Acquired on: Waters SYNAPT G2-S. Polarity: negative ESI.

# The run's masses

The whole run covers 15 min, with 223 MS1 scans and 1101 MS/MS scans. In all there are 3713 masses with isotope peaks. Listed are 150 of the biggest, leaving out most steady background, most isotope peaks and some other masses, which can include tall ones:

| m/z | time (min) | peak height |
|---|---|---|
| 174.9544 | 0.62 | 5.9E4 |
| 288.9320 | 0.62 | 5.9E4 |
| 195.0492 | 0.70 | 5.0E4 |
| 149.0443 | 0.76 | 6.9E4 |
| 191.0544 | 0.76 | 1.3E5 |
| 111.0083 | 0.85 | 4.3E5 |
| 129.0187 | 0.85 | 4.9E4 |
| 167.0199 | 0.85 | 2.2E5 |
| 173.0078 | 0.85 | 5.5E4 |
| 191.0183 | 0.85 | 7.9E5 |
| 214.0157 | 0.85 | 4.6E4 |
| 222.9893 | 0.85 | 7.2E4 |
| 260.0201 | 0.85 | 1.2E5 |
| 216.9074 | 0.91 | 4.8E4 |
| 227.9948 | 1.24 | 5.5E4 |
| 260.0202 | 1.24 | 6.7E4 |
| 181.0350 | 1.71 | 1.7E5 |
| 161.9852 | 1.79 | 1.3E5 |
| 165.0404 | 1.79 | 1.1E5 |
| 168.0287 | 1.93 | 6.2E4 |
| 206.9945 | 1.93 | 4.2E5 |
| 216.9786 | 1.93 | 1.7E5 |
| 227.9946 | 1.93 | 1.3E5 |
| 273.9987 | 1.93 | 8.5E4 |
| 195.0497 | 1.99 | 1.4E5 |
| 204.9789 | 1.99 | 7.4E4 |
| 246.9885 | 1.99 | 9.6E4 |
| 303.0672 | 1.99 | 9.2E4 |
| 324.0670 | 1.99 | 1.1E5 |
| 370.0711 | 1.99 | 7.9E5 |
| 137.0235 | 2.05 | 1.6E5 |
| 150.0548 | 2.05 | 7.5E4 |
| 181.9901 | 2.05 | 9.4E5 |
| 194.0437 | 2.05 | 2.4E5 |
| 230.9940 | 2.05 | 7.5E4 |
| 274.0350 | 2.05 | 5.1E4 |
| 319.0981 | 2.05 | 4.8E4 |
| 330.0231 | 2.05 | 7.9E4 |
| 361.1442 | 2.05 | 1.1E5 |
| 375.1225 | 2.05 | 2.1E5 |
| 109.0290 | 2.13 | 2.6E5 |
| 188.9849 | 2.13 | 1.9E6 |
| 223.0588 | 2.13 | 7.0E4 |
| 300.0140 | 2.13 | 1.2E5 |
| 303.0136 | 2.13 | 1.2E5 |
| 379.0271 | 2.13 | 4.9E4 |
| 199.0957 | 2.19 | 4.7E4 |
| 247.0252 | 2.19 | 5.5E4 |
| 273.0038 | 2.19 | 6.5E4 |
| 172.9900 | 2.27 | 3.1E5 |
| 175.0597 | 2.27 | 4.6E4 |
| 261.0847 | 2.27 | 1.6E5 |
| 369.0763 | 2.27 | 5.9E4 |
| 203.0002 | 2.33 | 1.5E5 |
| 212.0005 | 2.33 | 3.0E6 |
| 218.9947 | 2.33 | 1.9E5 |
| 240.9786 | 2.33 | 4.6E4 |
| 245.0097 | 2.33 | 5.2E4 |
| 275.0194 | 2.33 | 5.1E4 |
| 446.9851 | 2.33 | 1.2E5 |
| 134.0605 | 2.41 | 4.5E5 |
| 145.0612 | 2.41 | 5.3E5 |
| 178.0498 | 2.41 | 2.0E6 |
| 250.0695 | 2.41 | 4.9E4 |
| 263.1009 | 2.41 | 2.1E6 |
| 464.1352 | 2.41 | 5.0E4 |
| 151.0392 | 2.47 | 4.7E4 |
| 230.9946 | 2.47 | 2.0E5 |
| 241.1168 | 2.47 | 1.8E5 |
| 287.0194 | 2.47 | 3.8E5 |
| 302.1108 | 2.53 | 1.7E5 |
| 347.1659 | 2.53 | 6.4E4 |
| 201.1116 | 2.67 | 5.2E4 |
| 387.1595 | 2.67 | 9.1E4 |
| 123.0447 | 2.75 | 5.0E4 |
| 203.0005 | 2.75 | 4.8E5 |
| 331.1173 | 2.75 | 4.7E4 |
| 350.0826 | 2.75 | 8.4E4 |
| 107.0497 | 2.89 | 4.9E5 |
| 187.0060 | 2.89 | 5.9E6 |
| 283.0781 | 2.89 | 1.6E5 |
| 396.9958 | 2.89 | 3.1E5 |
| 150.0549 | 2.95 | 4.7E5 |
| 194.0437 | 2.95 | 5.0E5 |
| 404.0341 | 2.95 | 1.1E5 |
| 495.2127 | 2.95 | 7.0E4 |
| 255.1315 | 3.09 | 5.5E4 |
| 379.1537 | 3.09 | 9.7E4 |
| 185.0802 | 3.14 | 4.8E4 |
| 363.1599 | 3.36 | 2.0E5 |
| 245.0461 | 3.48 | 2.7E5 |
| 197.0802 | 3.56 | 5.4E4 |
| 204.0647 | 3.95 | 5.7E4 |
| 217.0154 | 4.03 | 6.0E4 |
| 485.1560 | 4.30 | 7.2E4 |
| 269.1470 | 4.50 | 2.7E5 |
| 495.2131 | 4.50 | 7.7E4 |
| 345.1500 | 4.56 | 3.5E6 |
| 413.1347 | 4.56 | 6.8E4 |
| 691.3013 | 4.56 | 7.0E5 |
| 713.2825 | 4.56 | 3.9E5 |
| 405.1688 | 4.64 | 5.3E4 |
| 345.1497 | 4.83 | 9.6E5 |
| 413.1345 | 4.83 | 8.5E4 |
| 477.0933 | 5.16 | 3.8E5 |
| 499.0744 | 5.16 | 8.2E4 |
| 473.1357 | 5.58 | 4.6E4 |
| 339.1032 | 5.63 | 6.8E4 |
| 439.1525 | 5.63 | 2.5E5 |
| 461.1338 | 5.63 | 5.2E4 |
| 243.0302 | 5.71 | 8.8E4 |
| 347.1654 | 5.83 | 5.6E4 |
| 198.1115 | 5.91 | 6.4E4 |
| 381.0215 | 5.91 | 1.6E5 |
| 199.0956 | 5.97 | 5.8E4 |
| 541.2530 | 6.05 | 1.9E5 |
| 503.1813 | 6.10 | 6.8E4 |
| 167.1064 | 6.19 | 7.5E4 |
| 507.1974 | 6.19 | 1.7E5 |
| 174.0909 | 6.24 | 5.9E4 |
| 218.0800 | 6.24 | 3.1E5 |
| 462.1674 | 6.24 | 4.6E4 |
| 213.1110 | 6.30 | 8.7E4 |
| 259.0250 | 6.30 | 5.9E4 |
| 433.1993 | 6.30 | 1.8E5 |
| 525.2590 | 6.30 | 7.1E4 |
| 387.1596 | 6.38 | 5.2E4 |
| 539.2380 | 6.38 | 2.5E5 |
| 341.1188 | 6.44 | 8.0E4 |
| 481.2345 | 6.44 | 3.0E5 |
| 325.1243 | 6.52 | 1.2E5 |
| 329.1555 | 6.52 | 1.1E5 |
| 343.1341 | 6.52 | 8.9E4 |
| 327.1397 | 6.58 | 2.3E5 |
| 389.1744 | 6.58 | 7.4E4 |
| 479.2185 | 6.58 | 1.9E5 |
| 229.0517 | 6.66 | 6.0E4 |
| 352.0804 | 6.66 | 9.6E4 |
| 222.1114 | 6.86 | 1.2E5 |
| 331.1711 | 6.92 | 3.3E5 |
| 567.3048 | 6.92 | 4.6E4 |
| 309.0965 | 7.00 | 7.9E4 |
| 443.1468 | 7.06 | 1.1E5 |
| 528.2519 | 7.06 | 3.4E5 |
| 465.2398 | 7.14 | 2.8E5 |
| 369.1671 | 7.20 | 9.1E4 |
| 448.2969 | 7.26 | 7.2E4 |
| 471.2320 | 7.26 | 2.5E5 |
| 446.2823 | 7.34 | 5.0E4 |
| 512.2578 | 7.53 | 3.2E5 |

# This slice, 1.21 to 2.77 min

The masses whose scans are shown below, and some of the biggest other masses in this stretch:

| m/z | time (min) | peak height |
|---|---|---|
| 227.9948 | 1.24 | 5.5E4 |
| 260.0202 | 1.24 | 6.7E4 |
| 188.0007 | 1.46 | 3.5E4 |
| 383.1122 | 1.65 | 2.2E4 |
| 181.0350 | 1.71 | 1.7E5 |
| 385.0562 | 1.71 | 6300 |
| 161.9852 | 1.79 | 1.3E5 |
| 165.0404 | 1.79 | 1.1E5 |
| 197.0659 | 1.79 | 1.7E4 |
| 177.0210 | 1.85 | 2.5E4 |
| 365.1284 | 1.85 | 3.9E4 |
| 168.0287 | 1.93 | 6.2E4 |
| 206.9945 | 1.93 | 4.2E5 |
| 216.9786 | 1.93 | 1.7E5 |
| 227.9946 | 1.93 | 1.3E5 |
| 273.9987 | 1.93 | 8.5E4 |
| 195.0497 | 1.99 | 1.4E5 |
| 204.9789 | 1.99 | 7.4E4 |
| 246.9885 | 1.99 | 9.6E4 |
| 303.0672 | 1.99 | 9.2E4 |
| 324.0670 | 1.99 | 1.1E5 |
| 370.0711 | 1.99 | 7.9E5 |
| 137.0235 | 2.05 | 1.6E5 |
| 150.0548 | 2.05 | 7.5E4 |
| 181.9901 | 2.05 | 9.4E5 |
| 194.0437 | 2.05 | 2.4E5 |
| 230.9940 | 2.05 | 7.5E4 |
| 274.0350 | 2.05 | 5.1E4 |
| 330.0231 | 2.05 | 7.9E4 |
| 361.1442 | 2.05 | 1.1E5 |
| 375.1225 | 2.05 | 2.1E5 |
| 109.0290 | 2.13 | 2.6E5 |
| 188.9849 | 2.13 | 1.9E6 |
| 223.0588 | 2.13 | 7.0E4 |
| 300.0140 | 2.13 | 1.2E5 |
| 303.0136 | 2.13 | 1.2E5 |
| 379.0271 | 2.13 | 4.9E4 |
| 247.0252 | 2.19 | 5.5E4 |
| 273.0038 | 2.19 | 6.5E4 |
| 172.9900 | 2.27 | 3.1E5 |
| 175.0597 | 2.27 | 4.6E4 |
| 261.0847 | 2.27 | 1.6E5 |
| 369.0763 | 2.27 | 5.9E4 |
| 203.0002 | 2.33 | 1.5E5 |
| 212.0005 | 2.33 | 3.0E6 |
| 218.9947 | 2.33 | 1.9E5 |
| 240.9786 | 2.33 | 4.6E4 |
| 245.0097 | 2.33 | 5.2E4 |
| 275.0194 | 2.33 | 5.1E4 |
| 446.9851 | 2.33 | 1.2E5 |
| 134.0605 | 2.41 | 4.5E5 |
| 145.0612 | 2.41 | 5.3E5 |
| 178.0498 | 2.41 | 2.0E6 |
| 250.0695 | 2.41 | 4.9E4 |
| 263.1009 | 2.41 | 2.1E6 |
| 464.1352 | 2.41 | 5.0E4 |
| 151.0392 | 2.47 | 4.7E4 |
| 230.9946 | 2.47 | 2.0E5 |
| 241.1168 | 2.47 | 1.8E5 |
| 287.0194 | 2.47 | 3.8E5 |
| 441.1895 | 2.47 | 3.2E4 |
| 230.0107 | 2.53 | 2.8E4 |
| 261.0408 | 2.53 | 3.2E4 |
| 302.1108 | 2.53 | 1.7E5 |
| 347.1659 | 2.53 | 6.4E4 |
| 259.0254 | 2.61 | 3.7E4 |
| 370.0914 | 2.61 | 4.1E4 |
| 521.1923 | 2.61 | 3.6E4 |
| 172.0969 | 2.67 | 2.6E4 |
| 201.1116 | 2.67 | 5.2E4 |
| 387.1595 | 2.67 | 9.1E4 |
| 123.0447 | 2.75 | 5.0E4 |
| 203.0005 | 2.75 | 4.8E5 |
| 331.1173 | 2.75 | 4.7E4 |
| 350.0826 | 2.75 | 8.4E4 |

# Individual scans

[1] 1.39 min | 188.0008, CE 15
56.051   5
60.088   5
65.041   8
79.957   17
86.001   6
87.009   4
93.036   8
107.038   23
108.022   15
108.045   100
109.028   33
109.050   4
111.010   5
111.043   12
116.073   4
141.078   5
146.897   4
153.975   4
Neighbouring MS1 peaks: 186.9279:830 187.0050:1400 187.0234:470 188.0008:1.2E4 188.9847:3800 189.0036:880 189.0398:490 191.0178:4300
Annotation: C6H6NO4S-; most likely C6H7NO4S as [M-H]-. No structure assigned. Confidence 0.94.
Structure candidates for C6H7NO4S [M-H]-, most likely first: 2-aminophenol-4-sulfonic acid, Nc1cc(S(=O)(=O)O)ccc1O, p=7%; Cc1ccc(OS(=O)(=O)O)cn1 (in silico), p=3%; something else, p=90%
Assigned peaks: 111.010 = C5H3O3- (CH3NOS lost); 109.028 = C6H5O2- (HNO2S lost); 108.045 = C6H6NO- (SO3 lost); 93.036 = C6H5O- (HNO3S lost); 87.009 = C3H3O3-; 65.041 = C5H5-; 56.051 = C3H6N-

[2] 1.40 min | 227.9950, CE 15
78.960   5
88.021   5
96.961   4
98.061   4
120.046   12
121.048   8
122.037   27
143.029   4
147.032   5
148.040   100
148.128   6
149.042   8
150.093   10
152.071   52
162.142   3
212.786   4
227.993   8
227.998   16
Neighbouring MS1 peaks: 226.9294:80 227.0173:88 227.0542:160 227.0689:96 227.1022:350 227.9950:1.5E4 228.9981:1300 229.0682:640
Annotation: C8H6NO5S-; most likely C8H7NO5S as [M-H]-. No structure assigned. This scan alone may not settle the call. Confidence 0.88.
Structure candidates for C8H7NO5S [M-H]-, most likely first: 3-hydroxyindolin-2-one sulfate, O=S(=O)(O)OC1C(O)=Nc2ccccc21, p=12%; (2-oxo-1,3-dihydroindol-5-yl) hydrogen sulfate, O=C1Cc2cc(OS(=O)(=O)O)ccc2N1, p=5%; (5-hydroxy-1H-indol-6-yl) hydrogen sulfate, O=S(=O)(O)Oc1cc2[nH]ccc2cc1O, p=3%; something else, p=80%
Assigned peaks: 227.998 = C8H6NO5S- (precursor); 148.040 = C8H6NO2- (SO3 lost); 120.046 = C7H6NO-

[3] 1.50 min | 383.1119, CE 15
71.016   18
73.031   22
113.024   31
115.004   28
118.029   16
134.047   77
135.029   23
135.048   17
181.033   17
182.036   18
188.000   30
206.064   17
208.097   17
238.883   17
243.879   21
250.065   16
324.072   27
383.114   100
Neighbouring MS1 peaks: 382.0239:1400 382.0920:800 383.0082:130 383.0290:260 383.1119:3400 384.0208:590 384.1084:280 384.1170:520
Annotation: Ion formula probably C21H19O7-. This scan alone may not settle the call. Some main peaks are unassigned, so the spectrum may be mixed.

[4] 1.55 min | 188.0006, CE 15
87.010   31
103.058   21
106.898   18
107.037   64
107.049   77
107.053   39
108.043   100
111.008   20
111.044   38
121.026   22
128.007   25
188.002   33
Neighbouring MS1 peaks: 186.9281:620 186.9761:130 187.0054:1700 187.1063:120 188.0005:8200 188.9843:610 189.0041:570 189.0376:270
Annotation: Composition C6H6NO4S-; not identified further. This scan alone may not settle the call. Some main peaks are unassigned, so the spectrum may be mixed.

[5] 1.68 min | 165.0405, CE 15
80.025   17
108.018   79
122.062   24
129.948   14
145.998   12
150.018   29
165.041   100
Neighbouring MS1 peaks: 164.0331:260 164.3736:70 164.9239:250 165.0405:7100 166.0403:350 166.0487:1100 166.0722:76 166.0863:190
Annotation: Composition C6H5N4O2-; not identified further. This scan alone may not settle the call.

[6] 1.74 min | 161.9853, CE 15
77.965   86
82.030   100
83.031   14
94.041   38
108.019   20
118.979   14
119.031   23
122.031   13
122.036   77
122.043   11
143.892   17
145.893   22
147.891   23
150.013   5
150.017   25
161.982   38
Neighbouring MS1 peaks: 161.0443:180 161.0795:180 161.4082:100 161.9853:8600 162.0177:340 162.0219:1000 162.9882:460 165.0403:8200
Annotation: [M-H]- of C4H5NO4S; a weak lead is Acesulfame, CC1=CC(=O)NS(=O)(=O)O1 or something close to it. Some main peaks are unassigned, so the spectrum may be mixed.

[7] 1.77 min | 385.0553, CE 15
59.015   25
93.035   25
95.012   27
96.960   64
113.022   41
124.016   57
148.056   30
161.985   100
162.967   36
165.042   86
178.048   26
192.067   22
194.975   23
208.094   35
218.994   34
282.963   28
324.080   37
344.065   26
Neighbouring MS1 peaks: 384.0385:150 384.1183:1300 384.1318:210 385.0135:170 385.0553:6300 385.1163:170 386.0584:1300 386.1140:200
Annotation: Not annotated.

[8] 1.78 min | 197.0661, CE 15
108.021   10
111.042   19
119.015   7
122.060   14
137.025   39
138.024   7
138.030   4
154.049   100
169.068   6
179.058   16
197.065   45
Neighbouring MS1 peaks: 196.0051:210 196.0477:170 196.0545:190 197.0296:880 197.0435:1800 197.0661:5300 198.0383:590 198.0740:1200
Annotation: C7H9N4O3-; most likely C7H10N4O3 as [M-H]-. No structure assigned. Confidence 0.96.
Structure candidates for C7H10N4O3 [M-H]-, most likely first: CN(C=O)c1c(N)[nH]c(=O)n(C)c1=O, p=6%; CNc1[nH]c(=O)[nH]c(=O)c1N(C)C=O, p=6%; 6-Amino-5-(N-methylformylamino)-1-methyluracil, CN(C=O)c1c(N)n(C)c(=O)[nH]c1=O, p=4%; 6-Amino-5-formamido-1,3-dimethyluracil, Cn1c(N)c(NC=O)c(=O)n(C)c1=O, p=3%; something else, p=81%
Assigned peaks: 179.058 = C7H7N4O2- (H2O lost); 108.021 = C4H2N3O- (C3H7NO2 lost)

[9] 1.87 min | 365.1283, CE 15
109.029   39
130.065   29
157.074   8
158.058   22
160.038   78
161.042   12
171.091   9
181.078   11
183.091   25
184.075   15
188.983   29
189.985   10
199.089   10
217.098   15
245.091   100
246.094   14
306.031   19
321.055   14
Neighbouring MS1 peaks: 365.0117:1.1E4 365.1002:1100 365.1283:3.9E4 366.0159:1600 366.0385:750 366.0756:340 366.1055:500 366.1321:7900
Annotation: Not annotated.

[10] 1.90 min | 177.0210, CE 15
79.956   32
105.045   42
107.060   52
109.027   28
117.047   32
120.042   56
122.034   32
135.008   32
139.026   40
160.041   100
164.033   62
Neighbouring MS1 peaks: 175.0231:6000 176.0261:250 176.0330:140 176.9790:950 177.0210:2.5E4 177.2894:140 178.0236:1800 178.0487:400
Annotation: Ion formula probably C6H7O6-. The selected precursor is its M+2 isotope peak.

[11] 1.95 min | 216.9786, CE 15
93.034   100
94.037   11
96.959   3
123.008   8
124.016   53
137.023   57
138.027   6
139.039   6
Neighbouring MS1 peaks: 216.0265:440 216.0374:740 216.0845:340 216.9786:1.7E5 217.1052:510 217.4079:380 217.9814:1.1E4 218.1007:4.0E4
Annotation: C7H5O6S-; most likely C7H6O6S as [M-H]-. No structure assigned. Confidence 0.95. Likely class: Organic sulfuric acids and derivatives.
Assigned peaks: 137.023 = C7H5O3- (SO3 lost); 93.034 = C6H5O-

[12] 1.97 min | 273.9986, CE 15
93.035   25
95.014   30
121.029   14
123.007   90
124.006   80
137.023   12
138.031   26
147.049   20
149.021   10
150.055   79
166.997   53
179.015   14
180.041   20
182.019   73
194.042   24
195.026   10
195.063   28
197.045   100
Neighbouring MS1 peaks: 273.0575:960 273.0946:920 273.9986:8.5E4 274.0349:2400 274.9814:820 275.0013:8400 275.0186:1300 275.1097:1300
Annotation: Neutral losses: SO3 to 194.042.

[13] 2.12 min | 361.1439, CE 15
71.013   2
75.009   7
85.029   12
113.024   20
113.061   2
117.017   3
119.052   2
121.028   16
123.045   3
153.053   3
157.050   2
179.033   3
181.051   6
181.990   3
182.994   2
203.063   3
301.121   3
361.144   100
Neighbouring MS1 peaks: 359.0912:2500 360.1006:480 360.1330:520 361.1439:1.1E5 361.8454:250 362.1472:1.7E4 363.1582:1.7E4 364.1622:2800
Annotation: Candidate ion formulas, none certain: C17H22N4O3P- 0.15. Neutral losses: C2H4O2 to 301.121.

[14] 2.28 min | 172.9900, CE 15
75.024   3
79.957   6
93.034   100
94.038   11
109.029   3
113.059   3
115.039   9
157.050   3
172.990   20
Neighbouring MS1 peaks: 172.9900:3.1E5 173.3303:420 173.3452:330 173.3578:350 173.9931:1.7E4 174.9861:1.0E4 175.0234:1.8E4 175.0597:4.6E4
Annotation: C6H6O4S, seen as [M-H]-; assigned to Phenylsulfate, O=S(=O)(O)Oc1ccccc1. Confidence 0.91.
Structure candidates for C6H6O4S [M-H]-, most likely first: Phenylsulfate, O=S(=O)(O)Oc1ccccc1, p=91%; something else, p=9%
Assigned peaks: 172.990 = C6H5O4S- (precursor); 93.034 = C6H5O- (piece *Oc1ccccc1)

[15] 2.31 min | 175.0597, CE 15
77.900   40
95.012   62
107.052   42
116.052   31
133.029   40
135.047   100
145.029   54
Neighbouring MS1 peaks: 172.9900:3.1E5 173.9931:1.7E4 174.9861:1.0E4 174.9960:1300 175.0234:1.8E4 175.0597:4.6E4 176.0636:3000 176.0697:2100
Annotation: Composition C7H11O5-; not identified further. This scan alone may not settle the call. Some main peaks are unassigned, so the spectrum may be mixed.

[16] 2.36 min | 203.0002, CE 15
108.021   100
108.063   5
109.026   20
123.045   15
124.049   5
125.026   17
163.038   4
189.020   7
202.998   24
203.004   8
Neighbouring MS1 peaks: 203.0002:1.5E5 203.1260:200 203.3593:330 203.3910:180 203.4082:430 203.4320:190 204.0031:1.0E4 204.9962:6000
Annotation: C7H7O5S-; most likely C7H8O5S as [M-H]-. No structure assigned. This scan alone may not settle the call. Confidence 0.90.
Structure candidates for C7H8O5S [M-H]-, most likely first: 2-Methoxyphenol sulfate, COc1ccccc1OS(=O)(=O)O, p=14%; 3-Methoxyphenol sulfate, COc1cccc(OS(=O)(=O)O)c1, p=11%; something else, p=75%
Assigned peaks: 203.004 = C7H7O5S- (precursor); 123.045 = C7H7O2- (SO3 lost)

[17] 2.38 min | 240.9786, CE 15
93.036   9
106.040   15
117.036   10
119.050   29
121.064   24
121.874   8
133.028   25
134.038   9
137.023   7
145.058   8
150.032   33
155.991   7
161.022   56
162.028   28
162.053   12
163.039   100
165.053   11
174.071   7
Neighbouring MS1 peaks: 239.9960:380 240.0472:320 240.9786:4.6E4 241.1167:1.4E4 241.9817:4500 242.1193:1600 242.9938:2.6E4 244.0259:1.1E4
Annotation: Elutes with scan 14, and the two masses fit one molecule, C6H6O4S, as [M-H]- there and [M-H+HCOONa]- here. That would make the ion C7H6NaO6S-.

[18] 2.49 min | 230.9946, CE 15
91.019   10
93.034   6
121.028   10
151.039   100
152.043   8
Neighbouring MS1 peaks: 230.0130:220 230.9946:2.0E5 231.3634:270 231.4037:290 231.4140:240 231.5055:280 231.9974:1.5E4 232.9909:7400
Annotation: C8H7O6S-; most likely C8H8O6S as [M-H]-. No structure assigned. Confidence 0.97.
Structure candidates for C8H8O6S [M-H]-, most likely first: methyl 2-sulfooxybenzoate, COC(=O)c1ccccc1OS(=O)(=O)O (in silico), p=16%; something else, p=84%
Assigned peaks: 151.039 = C8H7O3- (SO3 lost); 93.034 = C6H5O-

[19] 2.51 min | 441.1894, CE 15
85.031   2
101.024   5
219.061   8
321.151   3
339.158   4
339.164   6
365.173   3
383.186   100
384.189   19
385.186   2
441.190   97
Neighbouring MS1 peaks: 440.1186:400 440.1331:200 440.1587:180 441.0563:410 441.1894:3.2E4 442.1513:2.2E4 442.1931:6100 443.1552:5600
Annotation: Candidate ion formulas, none certain: C21H33N2O4S2- 0.15.

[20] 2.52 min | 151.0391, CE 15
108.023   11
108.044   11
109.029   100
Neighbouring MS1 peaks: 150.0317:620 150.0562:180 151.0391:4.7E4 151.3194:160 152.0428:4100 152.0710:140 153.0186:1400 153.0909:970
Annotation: Elutes with scan 18, whose fragments include this mass, so it may be a piece formed before the scan. From this scan alone: Composition C8H7O3-; not identified further. May be an in-source fragment. Confidence 0.92.
Assigned peaks: 109.029 = C6H5O2- (C2H2O lost)

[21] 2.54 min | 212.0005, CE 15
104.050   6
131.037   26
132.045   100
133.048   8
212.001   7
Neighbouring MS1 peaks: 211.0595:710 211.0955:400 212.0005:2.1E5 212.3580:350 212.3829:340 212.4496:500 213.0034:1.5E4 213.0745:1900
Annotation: [M-H]- of C8H7NO4S; best candidate, uncertain: Indoxyl sulfate, O=S(=O)(O)Oc1c[nH]c2ccccc12. Confidence 0.56.
Structure candidates for C8H7NO4S [M-H]-, most likely first: Indoxyl sulfate, O=S(=O)(O)Oc1c[nH]c2ccccc12, p=56%; something else, p=44%
Assigned peaks: 212.001 = C8H6NO4S- (precursor); 132.045 = C8H6NO- (SO3 lost); 104.050 = C7H6N-

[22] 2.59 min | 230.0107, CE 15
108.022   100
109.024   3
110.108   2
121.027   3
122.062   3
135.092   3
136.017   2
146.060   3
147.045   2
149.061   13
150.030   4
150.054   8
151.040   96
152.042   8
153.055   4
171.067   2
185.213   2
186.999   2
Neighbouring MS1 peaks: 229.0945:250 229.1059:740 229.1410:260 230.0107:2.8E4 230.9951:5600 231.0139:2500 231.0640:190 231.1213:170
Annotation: C8H8NO5S-; most likely C8H9NO5S as [M-H]-. No structure assigned. This scan alone may not settle the call. Confidence 0.92.
Structure candidates for C8H9NO5S [M-H]-, most likely first: Paracetamol sulfate, CC(=O)Nc1ccc(OS(=O)(=O)O)cc1, p=29%; 2-Hydroxyacetanilide sulfate, CC(=O)Nc1ccccc1OS(=O)(=O)O, p=3%; something else, p=68%
Assigned peaks: 151.040 = C8H7O3- (HNO2S lost)

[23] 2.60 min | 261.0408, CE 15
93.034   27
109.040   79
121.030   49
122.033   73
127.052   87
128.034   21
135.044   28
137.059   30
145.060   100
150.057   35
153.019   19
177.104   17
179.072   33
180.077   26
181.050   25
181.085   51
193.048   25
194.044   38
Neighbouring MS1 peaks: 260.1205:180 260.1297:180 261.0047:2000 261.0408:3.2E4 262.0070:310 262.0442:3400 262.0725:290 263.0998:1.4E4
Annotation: Neutral losses: SO3 to 181.085.

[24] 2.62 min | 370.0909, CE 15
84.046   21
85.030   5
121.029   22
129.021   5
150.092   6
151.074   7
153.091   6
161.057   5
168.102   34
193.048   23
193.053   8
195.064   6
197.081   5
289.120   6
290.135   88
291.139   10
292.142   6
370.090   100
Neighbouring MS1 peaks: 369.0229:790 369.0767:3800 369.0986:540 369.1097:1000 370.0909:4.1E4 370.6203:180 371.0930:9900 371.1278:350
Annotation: Candidate ion formulas, none certain: C15H20N3O4S2- 0.14. Neutral losses: SO3 to 290.135.

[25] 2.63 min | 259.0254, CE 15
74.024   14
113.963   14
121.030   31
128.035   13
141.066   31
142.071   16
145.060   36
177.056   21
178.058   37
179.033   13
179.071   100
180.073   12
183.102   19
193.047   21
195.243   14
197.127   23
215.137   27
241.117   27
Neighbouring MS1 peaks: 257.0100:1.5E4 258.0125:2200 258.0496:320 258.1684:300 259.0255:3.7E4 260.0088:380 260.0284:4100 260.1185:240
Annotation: Composition C10H11O6S-; not identified further. This scan alone may not settle the call. Some main peaks are unassigned, so the spectrum may be mixed.

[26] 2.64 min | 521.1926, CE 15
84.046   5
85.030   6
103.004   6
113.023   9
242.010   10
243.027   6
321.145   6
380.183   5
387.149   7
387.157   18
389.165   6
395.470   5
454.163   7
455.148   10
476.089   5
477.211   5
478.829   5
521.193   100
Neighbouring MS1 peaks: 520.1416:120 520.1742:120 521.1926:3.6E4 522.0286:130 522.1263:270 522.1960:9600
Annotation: No annotation.

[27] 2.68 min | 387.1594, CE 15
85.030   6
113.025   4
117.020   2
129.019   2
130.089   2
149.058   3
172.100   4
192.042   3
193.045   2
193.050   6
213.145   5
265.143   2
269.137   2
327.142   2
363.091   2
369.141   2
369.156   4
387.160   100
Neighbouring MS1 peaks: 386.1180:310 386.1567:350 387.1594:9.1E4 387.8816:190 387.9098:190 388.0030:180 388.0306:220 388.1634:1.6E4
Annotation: Unknown.

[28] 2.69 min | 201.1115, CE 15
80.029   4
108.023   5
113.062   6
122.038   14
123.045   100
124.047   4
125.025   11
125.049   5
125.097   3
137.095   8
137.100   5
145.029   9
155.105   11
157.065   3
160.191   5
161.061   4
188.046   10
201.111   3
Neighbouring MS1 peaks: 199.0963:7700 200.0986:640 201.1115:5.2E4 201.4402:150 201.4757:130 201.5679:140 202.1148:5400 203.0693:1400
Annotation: Composition C10H17O4-; not identified further. This scan alone may not settle the call. Confidence 0.92.
Assigned peaks: 201.111 = C10H17O4- (precursor); 123.045 = C7H7O2-; 113.062 = C6H9O2- (C4H8O2 lost)

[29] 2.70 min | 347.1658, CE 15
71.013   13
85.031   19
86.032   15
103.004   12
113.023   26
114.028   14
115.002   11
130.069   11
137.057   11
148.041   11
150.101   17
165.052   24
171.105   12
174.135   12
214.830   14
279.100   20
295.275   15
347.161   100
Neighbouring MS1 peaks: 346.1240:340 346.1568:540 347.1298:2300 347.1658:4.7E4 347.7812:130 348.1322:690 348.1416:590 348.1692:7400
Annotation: No annotation.

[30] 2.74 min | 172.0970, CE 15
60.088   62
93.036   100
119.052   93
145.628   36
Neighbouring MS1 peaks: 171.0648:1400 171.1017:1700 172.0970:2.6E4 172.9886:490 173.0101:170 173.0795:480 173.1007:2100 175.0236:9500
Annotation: Ion formula probably C8H14NO3-. Confidence 0.65.
Assigned peaks: 119.052 = C8H7O- (2 H2O + NH3 lost); 93.036 = C6H5O-

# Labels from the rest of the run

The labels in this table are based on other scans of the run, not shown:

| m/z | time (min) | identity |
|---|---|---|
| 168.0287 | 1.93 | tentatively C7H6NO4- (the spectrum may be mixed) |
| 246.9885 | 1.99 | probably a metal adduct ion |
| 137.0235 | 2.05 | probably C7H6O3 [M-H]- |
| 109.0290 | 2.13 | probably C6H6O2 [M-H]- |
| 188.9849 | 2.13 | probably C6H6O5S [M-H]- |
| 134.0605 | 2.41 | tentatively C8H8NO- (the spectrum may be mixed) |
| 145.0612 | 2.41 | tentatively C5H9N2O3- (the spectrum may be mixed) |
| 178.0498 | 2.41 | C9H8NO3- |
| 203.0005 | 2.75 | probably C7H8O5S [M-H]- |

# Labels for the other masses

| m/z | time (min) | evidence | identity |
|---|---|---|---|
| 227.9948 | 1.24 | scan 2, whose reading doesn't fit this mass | unknown |
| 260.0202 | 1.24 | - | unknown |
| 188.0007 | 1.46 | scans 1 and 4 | probably C6H7NO4S [M-H]- |
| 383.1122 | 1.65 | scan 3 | tentatively C21H19O7- (the spectrum may be mixed) |
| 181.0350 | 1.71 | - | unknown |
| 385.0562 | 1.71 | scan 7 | unknown |
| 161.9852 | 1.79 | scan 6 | tentatively Acesulfame or an isomer, C4H5NO4S [M-H]- (the spectrum may be mixed) |
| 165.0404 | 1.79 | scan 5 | probably C6H5N4O2- |
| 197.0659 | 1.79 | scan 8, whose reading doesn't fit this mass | unknown |
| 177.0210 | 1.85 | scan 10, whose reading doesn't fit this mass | unknown |
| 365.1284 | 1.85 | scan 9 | unknown |
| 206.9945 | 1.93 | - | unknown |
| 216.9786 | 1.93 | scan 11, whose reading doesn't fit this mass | unknown |
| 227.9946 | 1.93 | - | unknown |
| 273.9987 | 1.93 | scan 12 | unknown |
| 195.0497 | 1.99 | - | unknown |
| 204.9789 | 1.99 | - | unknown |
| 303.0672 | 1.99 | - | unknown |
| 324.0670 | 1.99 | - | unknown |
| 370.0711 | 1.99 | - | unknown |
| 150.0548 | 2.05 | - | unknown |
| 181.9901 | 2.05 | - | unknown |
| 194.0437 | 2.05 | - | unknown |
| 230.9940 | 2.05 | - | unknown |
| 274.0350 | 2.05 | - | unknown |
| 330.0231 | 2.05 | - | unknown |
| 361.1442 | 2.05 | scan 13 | unknown |
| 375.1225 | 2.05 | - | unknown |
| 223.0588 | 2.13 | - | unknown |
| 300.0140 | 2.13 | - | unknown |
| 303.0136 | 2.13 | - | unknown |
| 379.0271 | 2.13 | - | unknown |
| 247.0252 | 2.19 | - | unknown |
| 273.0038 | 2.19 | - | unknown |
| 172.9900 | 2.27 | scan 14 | Phenylsulfate, C6H6O4S [M-H]- |
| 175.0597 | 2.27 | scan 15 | probably C7H11O5- (the spectrum may be mixed) |
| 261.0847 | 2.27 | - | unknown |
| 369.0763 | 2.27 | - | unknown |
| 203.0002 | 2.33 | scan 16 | probably C7H8O5S [M-H]- |
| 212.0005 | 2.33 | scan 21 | tentatively Indoxyl sulfate, C8H7NO4S [M-H]- |
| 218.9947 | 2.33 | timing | probably [M+HCOO]- of the molecule that gives 172.9900 (Phenylsulfate) |
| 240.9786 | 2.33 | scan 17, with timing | probably [M-H+HCOONa]- of the molecule that gives 172.9900 (Phenylsulfate) |
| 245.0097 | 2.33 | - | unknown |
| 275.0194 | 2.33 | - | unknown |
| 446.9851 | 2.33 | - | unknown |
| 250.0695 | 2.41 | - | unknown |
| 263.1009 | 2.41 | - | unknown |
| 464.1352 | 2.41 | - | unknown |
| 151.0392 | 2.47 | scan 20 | C8H7O3- |
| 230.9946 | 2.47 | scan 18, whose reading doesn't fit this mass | unknown |
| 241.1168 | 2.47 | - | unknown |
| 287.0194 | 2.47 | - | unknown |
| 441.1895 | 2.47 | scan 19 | unknown |
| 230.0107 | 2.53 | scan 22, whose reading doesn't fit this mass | unknown |
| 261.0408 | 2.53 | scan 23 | unknown |
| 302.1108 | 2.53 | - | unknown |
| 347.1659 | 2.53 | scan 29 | unknown |
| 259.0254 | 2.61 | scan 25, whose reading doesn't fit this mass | unknown |
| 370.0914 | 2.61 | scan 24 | unknown |
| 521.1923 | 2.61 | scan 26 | unknown |
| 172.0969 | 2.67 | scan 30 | tentatively C8H14NO3- |
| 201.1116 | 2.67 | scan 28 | probably C10H17O4- |
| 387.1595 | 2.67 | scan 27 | unknown |
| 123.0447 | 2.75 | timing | probably an in-source fragment of the molecule that gives 201.1116 (C10H17O4-) |
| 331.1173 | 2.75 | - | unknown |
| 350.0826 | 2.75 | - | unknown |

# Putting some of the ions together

- At 2.27 min, 3 masses probably come from one molecule, Phenylsulfate (C6H6O4S): 172.9900 [M-H]-, 218.9947 [M+HCOO]- and 240.9786 [M-H+HCOONa]-.